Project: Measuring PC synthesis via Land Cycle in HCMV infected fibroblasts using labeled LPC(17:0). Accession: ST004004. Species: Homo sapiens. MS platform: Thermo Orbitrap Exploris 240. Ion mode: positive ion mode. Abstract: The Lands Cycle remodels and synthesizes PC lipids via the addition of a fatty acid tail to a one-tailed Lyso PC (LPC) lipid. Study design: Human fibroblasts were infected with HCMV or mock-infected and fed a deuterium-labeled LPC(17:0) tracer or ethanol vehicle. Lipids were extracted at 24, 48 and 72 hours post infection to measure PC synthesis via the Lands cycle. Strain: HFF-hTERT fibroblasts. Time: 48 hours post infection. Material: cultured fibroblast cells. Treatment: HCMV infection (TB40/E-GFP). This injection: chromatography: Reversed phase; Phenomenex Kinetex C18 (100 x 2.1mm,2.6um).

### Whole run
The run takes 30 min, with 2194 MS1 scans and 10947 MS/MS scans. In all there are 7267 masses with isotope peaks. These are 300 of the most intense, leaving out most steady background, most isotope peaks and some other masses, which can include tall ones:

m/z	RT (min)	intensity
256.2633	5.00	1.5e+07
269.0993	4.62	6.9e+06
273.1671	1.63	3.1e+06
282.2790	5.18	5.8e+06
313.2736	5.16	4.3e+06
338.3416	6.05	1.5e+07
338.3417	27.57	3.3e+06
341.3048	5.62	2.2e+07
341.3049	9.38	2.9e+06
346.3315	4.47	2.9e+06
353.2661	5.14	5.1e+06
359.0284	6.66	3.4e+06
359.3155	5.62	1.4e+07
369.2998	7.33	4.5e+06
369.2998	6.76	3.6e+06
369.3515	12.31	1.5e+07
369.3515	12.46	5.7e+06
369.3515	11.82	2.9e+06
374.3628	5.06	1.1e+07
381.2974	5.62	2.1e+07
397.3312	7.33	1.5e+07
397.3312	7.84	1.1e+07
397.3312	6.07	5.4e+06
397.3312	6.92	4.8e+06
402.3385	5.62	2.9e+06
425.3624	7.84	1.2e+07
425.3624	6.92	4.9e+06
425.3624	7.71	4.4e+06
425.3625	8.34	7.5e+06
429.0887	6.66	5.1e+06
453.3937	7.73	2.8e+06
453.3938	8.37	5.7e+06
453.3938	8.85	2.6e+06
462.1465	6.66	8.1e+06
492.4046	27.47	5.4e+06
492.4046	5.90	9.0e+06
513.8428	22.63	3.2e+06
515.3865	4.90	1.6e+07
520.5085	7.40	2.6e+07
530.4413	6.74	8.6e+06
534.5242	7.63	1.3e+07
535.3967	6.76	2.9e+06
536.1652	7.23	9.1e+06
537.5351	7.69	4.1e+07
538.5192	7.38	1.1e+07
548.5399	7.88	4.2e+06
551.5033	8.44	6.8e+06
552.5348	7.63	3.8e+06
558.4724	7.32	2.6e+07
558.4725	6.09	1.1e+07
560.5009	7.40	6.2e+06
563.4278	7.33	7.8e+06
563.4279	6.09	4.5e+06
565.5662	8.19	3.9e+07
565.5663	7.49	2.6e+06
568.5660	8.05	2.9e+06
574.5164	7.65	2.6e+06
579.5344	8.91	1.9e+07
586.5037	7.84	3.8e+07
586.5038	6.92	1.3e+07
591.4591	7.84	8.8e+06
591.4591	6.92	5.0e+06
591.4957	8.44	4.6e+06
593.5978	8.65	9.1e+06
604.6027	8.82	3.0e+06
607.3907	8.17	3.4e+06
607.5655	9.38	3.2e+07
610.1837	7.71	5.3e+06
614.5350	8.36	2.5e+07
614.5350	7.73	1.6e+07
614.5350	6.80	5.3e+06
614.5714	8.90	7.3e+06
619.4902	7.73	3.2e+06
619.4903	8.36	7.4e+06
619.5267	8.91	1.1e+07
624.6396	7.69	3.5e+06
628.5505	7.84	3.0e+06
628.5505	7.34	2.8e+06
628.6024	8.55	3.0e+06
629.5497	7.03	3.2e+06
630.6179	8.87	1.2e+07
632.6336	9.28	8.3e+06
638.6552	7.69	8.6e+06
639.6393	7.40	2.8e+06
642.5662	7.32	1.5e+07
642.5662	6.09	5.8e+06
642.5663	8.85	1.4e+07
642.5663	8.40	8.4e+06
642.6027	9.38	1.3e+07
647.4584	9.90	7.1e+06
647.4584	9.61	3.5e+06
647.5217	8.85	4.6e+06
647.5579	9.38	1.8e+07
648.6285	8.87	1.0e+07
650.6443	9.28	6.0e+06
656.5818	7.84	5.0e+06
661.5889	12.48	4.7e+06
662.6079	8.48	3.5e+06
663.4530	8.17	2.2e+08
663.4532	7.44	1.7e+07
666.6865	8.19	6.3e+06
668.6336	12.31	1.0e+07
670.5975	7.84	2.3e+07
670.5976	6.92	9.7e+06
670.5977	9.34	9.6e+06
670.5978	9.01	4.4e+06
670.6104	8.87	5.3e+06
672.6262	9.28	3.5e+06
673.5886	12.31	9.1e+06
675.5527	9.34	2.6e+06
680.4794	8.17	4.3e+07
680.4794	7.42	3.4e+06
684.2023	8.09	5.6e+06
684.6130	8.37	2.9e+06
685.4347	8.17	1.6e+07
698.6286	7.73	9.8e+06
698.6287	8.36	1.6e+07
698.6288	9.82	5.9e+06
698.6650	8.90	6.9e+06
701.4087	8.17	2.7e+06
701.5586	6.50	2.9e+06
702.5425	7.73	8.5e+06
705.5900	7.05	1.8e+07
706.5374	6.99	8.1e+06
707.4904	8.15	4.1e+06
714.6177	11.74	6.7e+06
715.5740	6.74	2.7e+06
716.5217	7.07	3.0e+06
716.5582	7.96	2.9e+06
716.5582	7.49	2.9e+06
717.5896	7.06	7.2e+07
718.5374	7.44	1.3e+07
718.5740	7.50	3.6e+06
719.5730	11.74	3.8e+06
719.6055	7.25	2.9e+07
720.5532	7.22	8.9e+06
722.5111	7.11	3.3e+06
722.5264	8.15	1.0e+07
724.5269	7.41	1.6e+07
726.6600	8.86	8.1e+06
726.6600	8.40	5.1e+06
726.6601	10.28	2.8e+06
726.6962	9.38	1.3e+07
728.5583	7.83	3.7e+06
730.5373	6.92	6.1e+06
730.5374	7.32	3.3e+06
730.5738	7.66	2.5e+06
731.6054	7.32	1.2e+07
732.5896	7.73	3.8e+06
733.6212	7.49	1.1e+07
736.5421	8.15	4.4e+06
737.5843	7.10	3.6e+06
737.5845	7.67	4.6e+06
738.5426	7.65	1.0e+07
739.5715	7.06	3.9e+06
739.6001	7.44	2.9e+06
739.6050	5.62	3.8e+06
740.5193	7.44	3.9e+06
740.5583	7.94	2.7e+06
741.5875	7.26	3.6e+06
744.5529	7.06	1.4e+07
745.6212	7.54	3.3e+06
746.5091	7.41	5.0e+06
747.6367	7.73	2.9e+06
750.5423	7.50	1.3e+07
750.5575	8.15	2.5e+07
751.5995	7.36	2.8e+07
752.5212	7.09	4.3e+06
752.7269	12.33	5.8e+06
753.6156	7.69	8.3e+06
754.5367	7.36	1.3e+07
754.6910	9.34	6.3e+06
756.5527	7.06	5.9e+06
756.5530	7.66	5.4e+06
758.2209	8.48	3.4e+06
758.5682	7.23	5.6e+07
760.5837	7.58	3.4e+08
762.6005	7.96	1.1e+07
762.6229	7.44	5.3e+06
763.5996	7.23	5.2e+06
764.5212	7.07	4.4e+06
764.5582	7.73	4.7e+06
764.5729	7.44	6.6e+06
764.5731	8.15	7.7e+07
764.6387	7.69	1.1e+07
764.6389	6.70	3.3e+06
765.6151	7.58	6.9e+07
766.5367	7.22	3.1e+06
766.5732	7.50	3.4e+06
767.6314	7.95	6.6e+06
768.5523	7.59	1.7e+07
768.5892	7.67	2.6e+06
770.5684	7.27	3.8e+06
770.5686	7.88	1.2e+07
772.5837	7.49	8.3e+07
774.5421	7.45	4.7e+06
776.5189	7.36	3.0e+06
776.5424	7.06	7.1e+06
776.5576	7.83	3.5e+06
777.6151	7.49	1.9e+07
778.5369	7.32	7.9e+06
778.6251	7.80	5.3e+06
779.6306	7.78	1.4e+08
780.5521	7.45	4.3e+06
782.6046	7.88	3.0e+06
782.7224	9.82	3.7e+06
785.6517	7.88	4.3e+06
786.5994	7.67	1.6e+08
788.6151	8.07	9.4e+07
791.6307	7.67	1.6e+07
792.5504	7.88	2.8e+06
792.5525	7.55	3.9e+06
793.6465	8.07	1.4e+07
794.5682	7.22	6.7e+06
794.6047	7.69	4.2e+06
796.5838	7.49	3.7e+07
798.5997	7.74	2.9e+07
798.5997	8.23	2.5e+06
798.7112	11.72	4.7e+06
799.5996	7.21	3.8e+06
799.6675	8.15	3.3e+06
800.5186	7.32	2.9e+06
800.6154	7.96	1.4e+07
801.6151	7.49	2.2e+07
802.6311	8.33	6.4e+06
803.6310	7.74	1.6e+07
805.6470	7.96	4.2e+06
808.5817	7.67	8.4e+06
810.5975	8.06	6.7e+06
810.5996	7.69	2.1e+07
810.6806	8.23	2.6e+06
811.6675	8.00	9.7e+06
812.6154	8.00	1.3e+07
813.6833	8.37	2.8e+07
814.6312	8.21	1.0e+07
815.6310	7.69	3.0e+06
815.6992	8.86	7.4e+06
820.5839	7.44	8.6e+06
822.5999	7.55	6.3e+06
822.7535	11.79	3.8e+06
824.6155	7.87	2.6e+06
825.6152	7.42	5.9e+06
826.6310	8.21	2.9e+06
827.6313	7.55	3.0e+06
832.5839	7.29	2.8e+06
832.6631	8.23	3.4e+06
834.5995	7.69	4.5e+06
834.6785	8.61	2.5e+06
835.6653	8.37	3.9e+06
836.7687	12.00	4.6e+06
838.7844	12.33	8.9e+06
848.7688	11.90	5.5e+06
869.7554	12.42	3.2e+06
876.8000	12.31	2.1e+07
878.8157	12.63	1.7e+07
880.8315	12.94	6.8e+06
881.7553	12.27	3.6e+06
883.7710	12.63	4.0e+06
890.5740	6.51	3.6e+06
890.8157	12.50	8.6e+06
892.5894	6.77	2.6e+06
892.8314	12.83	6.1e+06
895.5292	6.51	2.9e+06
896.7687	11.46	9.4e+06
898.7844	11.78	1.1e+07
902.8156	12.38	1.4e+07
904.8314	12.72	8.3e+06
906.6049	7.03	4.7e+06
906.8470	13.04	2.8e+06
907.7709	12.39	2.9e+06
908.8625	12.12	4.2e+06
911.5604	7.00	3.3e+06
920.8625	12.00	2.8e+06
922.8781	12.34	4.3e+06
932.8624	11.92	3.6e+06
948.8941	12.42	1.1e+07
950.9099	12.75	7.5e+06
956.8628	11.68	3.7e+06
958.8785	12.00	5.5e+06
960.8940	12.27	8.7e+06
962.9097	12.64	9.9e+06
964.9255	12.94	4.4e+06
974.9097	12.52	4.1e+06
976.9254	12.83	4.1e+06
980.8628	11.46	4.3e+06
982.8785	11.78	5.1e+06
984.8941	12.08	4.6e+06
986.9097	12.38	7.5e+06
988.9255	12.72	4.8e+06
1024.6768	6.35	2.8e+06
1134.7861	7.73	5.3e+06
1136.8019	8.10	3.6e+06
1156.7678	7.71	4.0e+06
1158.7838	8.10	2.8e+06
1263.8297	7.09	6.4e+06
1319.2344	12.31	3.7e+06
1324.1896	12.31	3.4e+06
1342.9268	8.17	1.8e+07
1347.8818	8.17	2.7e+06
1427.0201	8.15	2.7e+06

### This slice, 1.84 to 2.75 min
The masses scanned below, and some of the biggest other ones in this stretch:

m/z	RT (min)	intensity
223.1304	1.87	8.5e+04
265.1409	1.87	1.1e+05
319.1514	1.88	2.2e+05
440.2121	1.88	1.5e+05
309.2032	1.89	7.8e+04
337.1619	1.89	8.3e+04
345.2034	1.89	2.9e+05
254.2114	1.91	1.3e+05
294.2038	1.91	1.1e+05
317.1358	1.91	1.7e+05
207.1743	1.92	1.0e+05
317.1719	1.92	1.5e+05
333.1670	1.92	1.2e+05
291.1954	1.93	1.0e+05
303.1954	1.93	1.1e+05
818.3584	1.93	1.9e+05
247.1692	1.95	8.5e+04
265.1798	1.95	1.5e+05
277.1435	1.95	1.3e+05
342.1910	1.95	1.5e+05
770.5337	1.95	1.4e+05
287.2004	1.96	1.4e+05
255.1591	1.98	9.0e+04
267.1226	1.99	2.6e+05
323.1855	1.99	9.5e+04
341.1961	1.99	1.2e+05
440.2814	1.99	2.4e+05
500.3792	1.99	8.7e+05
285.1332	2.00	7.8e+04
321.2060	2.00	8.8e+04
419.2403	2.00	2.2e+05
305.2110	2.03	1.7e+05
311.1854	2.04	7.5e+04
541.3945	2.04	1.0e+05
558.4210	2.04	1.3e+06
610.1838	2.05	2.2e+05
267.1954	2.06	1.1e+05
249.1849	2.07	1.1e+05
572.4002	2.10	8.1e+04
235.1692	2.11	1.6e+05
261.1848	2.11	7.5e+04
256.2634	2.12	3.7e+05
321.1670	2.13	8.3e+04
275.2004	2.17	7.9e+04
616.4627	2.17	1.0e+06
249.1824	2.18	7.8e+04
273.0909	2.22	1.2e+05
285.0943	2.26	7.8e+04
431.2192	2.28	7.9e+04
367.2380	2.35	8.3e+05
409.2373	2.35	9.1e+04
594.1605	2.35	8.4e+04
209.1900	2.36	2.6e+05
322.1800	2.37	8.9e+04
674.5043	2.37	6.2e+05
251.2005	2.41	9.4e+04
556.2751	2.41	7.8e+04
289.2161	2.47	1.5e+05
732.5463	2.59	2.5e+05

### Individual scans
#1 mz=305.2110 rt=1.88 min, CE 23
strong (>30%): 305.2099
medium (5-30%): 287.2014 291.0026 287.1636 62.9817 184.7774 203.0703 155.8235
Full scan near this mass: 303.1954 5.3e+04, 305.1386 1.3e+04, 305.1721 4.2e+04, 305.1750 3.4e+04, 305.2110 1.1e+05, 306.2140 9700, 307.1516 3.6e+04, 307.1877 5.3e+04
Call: Likely formula C19H28O3 ([M+H]+, ion C19H29O3+).

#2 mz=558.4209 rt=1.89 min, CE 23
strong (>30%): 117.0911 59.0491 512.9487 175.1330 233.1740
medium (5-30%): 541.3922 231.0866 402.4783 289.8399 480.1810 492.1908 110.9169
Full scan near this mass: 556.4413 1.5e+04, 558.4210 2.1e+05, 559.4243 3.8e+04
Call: Likely PPG (9), CC(O)COC(C)COC(C)COC(C)COC(C)COC(C)COC(C)COC(C)COC(C)CO (C27H56O10, [M+NH4]+). Estimated probability 0.82.
Annotated peaks: m/z 59.0491 C3H7O+ | m/z 117.0911 C6H13O2+ | m/z 175.1330 C9H19O3+ | m/z 231.0866 C10H15O6+ | m/z 233.1740 C12H25O4+
Candidates for C27H56O10 [M+NH4]+, with the chance of each: PPG (9), CC(O)COC(C)COC(C)COC(C)COC(C)COC(C)COC(C)COC(C)COC(C)CO (0.82) | something else (0.18)

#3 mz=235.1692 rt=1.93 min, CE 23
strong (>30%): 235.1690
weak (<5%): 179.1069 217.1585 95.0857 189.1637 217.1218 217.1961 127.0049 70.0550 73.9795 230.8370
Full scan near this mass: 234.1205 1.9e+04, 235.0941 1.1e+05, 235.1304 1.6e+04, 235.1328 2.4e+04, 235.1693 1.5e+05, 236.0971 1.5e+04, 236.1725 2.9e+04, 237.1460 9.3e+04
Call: Composition C15H23O2+; not identified further.

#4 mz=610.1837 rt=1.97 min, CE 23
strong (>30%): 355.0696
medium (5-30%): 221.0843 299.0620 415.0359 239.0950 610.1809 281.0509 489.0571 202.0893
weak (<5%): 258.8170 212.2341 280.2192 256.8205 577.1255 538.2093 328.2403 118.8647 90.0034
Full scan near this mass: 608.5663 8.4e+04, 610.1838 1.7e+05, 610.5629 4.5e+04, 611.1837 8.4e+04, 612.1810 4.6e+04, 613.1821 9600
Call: Likely siloxane background ion. Estimated probability 0.95.

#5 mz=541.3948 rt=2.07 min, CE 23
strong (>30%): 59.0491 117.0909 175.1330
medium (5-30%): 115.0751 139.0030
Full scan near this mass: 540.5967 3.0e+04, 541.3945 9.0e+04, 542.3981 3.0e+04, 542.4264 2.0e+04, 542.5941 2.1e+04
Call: Appears at about the same time as scan 2, and together they fit one molecule, C27H56O10, as [M+NH4]+ there and [M+H]+ here. [M+H]+ of C27H56O10: PPG (9), CC(O)COC(C)COC(C)COC(C)COC(C)COC(C)COC(C)COC(C)COC(C)CO. Estimated probability 0.92.
Annotated peaks: m/z 59.0491 C3H7O+ | m/z 115.0751 C6H11O2+ | m/z 117.0909 C6H13O2+ | m/z 175.1330 C9H19O3+
Candidates for C27H56O10 [M+H]+, with the chance of each: PPG (9), CC(O)COC(C)COC(C)COC(C)COC(C)COC(C)COC(C)COC(C)COC(C)CO (0.92) | something else (0.08)

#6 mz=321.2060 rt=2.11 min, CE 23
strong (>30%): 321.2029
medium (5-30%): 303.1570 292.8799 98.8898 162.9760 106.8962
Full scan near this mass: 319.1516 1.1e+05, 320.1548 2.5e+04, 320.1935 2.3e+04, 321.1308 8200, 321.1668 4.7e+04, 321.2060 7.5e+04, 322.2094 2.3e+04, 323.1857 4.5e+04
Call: Ion formula probably C19H29O4+. Another ion of the same compound would help confirm this.

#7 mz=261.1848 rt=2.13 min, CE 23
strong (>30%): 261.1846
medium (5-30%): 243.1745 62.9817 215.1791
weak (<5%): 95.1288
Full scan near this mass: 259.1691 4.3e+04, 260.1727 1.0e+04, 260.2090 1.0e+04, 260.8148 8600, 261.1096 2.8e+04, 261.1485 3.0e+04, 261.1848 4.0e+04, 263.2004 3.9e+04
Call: Composition C17H25O2+; not identified further. Estimated probability 0.99.
Annotated peaks: m/z 215.1791 C16H23+ (CH2O2 lost) | m/z 243.1745 C17H23O+ (H2O lost) | m/z 261.1846 precursor
Candidates for C17H24O2 [M+H]+, with the chance of each: CC12CC3C4CC5(C)CC3C(C1)C(C(=O)O)(C5)C4C2 (0.09) | CC(C)C1CC2CC1C1C3CC(C4C(=O)OCC34)C21 (0.05) | something else (0.86)

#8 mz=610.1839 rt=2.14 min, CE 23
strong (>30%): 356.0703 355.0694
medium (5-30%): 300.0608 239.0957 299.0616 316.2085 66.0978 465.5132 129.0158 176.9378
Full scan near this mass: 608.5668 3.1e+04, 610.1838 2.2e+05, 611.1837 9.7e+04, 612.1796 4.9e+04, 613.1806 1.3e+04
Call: Likely siloxane background ion. Estimated probability 0.95.

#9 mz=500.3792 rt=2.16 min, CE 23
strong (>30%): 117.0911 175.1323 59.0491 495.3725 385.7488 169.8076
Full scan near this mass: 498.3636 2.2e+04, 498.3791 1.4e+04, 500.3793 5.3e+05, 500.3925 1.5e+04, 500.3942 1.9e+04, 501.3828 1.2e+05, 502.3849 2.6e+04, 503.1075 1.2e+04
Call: Likely PPG (8), CC(O)COC(C)COC(C)COC(C)COC(C)COC(C)COC(C)COC(C)CO (C24H50O9, [M+NH4]+). Estimated probability 0.79.
Annotated peaks: m/z 59.0491 C3H7O+ | m/z 117.0911 C6H13O2+ | m/z 175.1323 C9H19O3+
Candidates for C24H50O9 [M+NH4]+, with the chance of each: PPG (8), CC(O)COC(C)COC(C)COC(C)COC(C)COC(C)COC(C)COC(C)CO (0.79) | something else (0.21)

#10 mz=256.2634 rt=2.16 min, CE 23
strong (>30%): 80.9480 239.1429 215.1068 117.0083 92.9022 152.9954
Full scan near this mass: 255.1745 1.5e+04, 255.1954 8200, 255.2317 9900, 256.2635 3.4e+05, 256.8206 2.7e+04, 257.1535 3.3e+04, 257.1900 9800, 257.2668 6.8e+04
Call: Ion formula probably C16H34NO+. Much of the strong signal is not assigned to this ion.

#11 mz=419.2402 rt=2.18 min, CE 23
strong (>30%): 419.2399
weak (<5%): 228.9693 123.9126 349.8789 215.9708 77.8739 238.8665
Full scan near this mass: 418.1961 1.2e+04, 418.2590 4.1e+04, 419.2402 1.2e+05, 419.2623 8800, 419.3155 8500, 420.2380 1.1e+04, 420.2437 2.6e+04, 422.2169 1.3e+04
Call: Ion formula probably C22H36NaO6+. Another ion of the same compound would help confirm this.

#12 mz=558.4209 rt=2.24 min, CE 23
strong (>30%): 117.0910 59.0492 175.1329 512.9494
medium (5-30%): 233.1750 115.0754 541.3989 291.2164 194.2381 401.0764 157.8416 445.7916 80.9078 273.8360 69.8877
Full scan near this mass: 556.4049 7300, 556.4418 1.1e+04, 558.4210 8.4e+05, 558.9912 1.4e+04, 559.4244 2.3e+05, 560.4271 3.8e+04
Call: Likely PPG (9), CC(O)COC(C)COC(C)COC(C)COC(C)COC(C)COC(C)COC(C)COC(C)CO (C27H56O10, [M+NH4]+). Estimated probability 0.85. Likely class: Organooxygen compounds.
Annotated peaks: m/z 59.0492 C3H7O+ | m/z 115.0754 C6H11O2+ | m/z 117.0910 C6H13O2+ | m/z 175.1329 C9H19O3+ | m/z 233.1750 C12H25O4+ | m/z 291.2164 C15H31O5+
Candidates for C27H56O10 [M+NH4]+, with the chance of each: PPG (9), CC(O)COC(C)COC(C)COC(C)COC(C)COC(C)COC(C)COC(C)COC(C)CO (0.85) | something else (0.15)

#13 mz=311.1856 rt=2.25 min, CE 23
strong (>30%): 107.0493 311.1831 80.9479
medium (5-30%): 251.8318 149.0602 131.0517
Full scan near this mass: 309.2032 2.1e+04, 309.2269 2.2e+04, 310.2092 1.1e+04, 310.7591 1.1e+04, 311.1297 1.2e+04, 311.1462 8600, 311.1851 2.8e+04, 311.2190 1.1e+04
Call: Ion formula probably C17H27O5+. Another ion of the same compound would help confirm this. Estimated probability 0.70. The spectrum may be mixed.
Annotated peaks: m/z 107.0493 C7H7O+ | m/z 149.0602 C9H9O2+ | m/z 311.1831 precursor

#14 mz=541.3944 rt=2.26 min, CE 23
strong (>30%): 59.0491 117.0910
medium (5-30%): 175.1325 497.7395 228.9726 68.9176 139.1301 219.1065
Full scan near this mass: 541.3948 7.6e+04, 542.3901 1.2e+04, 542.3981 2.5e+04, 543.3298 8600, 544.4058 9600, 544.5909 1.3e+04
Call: This mass peaks at the same time as that of scan 2, and the two masses fit one molecule, C27H56O10, as [M+NH4]+ there and [M+H]+ here. Likely PPG (9), CC(O)COC(C)COC(C)COC(C)COC(C)COC(C)COC(C)COC(C)COC(C)CO (C27H56O10, [M+H]+). Estimated probability 0.89.
Annotated peaks: m/z 59.0491 C3H7O+ | m/z 117.0910 C6H13O2+ | m/z 175.1325 C9H19O3+
Candidates for C27H56O10 [M+H]+, with the chance of each: PPG (9), CC(O)COC(C)COC(C)COC(C)COC(C)COC(C)COC(C)COC(C)COC(C)CO (0.89) | something else (0.11)

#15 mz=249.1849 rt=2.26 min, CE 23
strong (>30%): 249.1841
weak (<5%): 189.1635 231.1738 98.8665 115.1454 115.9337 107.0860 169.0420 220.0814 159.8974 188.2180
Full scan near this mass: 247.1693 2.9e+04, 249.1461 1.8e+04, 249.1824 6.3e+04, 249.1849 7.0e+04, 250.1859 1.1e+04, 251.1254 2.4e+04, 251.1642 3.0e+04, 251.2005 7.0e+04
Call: Composition C16H25O2+; not identified further. The spectrum may be mixed.

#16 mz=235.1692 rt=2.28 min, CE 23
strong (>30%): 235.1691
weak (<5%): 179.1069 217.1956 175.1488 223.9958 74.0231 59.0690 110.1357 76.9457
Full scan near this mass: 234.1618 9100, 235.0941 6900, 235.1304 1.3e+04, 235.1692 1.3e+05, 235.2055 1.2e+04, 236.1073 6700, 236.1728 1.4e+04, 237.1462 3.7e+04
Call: Likely formula C15H22O2 ([M+H]+, ion C15H23O2+).

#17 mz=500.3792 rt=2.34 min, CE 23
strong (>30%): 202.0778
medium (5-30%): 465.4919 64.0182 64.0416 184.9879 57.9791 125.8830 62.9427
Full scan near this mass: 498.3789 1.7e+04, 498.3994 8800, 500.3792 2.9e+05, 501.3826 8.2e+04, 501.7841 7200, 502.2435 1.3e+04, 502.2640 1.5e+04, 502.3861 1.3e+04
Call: Ion formula probably C24H54NO9+. A better scan would help confirm this.

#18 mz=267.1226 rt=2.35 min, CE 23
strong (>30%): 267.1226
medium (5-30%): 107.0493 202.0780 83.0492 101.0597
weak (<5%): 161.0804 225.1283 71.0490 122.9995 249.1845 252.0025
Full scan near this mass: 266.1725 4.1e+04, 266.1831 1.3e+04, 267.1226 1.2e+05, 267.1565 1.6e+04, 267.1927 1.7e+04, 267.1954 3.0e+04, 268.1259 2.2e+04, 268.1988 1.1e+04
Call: Likely formula C14H18O5 ([M+H]+, ion C14H19O5+). Estimated probability 0.75.
Annotated peaks: m/z 71.0490 C4H7O+ | m/z 83.0492 C5H7O+ | m/z 101.0597 C5H9O2+ | m/z 107.0493 C7H7O+ | m/z 161.0804 C7H13O4+ | m/z 267.1226 precursor
Candidates for C14H18O5 [M+H]+, with the chance of each: COC1CC(O)C2OC(c3ccccc3)OCC2O1 (0.09) | Methyl 4,6-O-benzylidene-3-deoxy-a-glucopyranoside, COC1OC2COC(c3ccccc3)OC2CC1O (0.08) | CC1OC2COC(c3ccccc3)OC2C(O)C1O (0.05) | O=C(CCc1ccc(O)cc1)OCC1(CO)COC1 (in silico) (0.04) | [5-(hydroxymethyl)-2-phenyl-1,3-dioxan-5-yl]methyl acetate, CC(=O)OCC1(CO)COC(c2ccccc2)OC1 (in silico) (0.03) | something else (0.71)

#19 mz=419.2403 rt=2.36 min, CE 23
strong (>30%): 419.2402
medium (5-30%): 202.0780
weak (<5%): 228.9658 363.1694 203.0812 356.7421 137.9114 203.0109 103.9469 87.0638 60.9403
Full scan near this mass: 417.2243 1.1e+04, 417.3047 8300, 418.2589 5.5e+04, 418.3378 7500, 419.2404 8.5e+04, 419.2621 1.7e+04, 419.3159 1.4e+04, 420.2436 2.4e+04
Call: Ion formula probably C22H36NaO6+. Another ion of the same compound would help confirm this.

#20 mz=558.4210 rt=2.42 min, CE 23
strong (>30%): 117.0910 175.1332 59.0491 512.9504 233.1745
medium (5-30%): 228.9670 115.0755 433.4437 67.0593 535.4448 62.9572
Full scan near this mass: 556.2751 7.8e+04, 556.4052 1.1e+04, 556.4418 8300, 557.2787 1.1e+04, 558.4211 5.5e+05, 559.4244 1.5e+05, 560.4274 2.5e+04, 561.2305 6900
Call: Likely PPG (9), CC(O)COC(C)COC(C)COC(C)COC(C)COC(C)COC(C)COC(C)COC(C)CO (C27H56O10, [M+NH4]+). Estimated probability 0.83.
Annotated peaks: m/z 59.0491 C3H7O+ | m/z 115.0755 C6H11O2+ | m/z 117.0910 C6H13O2+ | m/z 175.1332 C9H19O3+ | m/z 233.1745 C12H25O4+
Candidates for C27H56O10 [M+NH4]+, with the chance of each: PPG (9), CC(O)COC(C)COC(C)COC(C)COC(C)COC(C)COC(C)COC(C)COC(C)CO (0.83) | something else (0.17)

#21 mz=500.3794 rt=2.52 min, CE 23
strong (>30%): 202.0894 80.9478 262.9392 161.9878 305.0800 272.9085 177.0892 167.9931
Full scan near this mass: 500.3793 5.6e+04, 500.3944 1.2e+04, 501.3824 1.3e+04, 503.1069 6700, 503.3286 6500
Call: Ion formula probably C24H54NO9+. A better scan would help confirm this. Much of the strong signal is not assigned to this ion.

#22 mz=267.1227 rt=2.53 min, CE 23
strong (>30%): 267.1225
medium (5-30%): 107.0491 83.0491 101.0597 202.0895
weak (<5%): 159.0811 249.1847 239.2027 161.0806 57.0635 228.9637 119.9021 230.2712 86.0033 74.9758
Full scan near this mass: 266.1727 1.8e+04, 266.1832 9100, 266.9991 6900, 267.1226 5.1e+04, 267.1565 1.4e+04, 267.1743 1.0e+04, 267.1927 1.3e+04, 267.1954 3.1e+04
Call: Ion formula probably C14H19O5+. Estimated probability 0.64. The spectrum may be mixed.
Annotated peaks: m/z 83.0491 C5H7O+ | m/z 101.0597 C5H9O2+ | m/z 107.0491 C7H7O+ | m/z 159.0811 C11H11O+ | m/z 161.0806 C7H13O4+ | m/z 267.1225 precursor
Candidates for C14H18O5 [M+H]+, with the chance of each: COC1CC(O)C2OC(c3ccccc3)OCC2O1 (0.36) | Methyl 4,6-O-benzylidene-3-deoxy-a-glucopyranoside, COC1OC2COC(c3ccccc3)OC2CC1O (0.15) | something else (0.49)

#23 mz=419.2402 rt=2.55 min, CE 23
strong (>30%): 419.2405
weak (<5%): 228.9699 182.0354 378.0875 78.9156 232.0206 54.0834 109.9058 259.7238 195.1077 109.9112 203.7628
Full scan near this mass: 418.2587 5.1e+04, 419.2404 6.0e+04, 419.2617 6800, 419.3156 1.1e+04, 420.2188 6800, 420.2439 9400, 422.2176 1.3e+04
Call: Ion formula probably C22H36NaO6+. Another ion of the same compound would help confirm this.

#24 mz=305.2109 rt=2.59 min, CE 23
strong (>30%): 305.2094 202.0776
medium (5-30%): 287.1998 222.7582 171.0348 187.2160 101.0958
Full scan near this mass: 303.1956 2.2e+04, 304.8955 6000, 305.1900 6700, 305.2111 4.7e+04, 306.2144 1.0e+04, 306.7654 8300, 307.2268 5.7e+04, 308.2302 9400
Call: Ion formula probably C19H29O3+.

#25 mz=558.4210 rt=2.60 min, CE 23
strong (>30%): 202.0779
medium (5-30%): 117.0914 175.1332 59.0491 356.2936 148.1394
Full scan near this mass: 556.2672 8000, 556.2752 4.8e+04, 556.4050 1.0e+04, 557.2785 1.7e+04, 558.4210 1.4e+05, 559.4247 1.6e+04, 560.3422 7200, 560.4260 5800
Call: Ion formula probably C27H60NO10+.

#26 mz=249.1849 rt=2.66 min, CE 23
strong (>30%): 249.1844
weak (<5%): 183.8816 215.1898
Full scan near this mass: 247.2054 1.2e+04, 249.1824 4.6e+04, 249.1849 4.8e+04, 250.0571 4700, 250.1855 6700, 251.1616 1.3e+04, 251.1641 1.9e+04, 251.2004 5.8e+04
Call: Composition C16H25O2+; not identified further. A better scan would help confirm this.

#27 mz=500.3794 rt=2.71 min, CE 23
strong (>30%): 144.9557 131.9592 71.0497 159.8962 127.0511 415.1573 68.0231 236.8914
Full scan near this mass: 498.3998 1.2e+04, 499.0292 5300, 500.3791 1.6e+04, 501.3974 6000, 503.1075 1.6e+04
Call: Composition C24H54NO9+; not identified further. A better scan would help confirm this. Much of the strong signal is not assigned to this ion.

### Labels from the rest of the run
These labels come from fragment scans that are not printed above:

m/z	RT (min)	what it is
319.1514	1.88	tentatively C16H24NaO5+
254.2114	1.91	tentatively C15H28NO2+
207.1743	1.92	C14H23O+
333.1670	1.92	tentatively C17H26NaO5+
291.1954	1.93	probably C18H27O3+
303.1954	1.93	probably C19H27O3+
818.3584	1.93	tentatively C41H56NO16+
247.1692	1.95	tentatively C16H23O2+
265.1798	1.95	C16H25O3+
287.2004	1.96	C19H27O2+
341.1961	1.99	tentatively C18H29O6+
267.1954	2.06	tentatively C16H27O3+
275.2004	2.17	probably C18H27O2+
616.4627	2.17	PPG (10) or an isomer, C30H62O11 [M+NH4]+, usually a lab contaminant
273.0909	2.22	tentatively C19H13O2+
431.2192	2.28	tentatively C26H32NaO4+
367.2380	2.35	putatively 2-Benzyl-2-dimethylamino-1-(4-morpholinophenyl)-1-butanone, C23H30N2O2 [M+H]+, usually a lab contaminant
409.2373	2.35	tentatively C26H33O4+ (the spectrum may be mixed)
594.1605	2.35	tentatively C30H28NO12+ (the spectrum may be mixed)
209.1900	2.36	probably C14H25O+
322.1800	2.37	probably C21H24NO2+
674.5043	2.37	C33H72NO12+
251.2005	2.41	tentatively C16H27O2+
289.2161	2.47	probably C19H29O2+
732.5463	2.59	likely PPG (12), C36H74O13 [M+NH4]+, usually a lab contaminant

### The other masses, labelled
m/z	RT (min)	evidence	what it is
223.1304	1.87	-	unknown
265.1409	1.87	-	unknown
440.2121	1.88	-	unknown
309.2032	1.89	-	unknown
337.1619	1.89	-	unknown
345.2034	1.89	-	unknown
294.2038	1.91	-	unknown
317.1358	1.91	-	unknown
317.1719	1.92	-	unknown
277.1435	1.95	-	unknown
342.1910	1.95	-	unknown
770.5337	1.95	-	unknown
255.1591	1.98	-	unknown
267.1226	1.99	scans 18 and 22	probably C14H18O5 [M+H]+
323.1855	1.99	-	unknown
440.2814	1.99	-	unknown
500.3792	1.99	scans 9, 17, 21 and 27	likely PPG (8), C24H50O9 [M+NH4]+, usually a lab contaminant
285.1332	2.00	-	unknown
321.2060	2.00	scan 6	tentatively C19H29O4+
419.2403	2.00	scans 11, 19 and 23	tentatively C22H36NaO6+
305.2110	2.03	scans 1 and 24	probably C19H28O3 [M+H]+
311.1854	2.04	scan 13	tentatively C17H27O5+ (the spectrum may be mixed)
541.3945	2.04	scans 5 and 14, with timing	probably [M+H]+ of the molecule that gives 558.4210 (likely PPG (9)), usually a lab contaminant
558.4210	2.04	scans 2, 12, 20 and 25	likely PPG (9), C27H56O10 [M+NH4]+, usually a lab contaminant
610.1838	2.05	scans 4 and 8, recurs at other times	probably a siloxane background ion (perhaps background, or a peak's tail)
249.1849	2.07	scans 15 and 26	probably C16H25O2+ (the spectrum may be mixed)
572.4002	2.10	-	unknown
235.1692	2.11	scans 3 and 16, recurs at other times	probably C15H22O2 [M+H]+ (perhaps background, or a peak's tail)
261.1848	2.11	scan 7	C17H25O2+
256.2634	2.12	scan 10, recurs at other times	tentatively C16H34NO+ (the spectrum may be mixed) (perhaps background, or a peak's tail)
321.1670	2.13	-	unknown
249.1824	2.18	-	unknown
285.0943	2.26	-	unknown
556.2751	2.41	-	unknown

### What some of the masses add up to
- At 2.04 min, 2 masses probably come from one molecule, likely PPG (9) (C27H56O10), usually a lab contaminant: 558.4210 [M+NH4]+ and 541.3945 [M+H]+.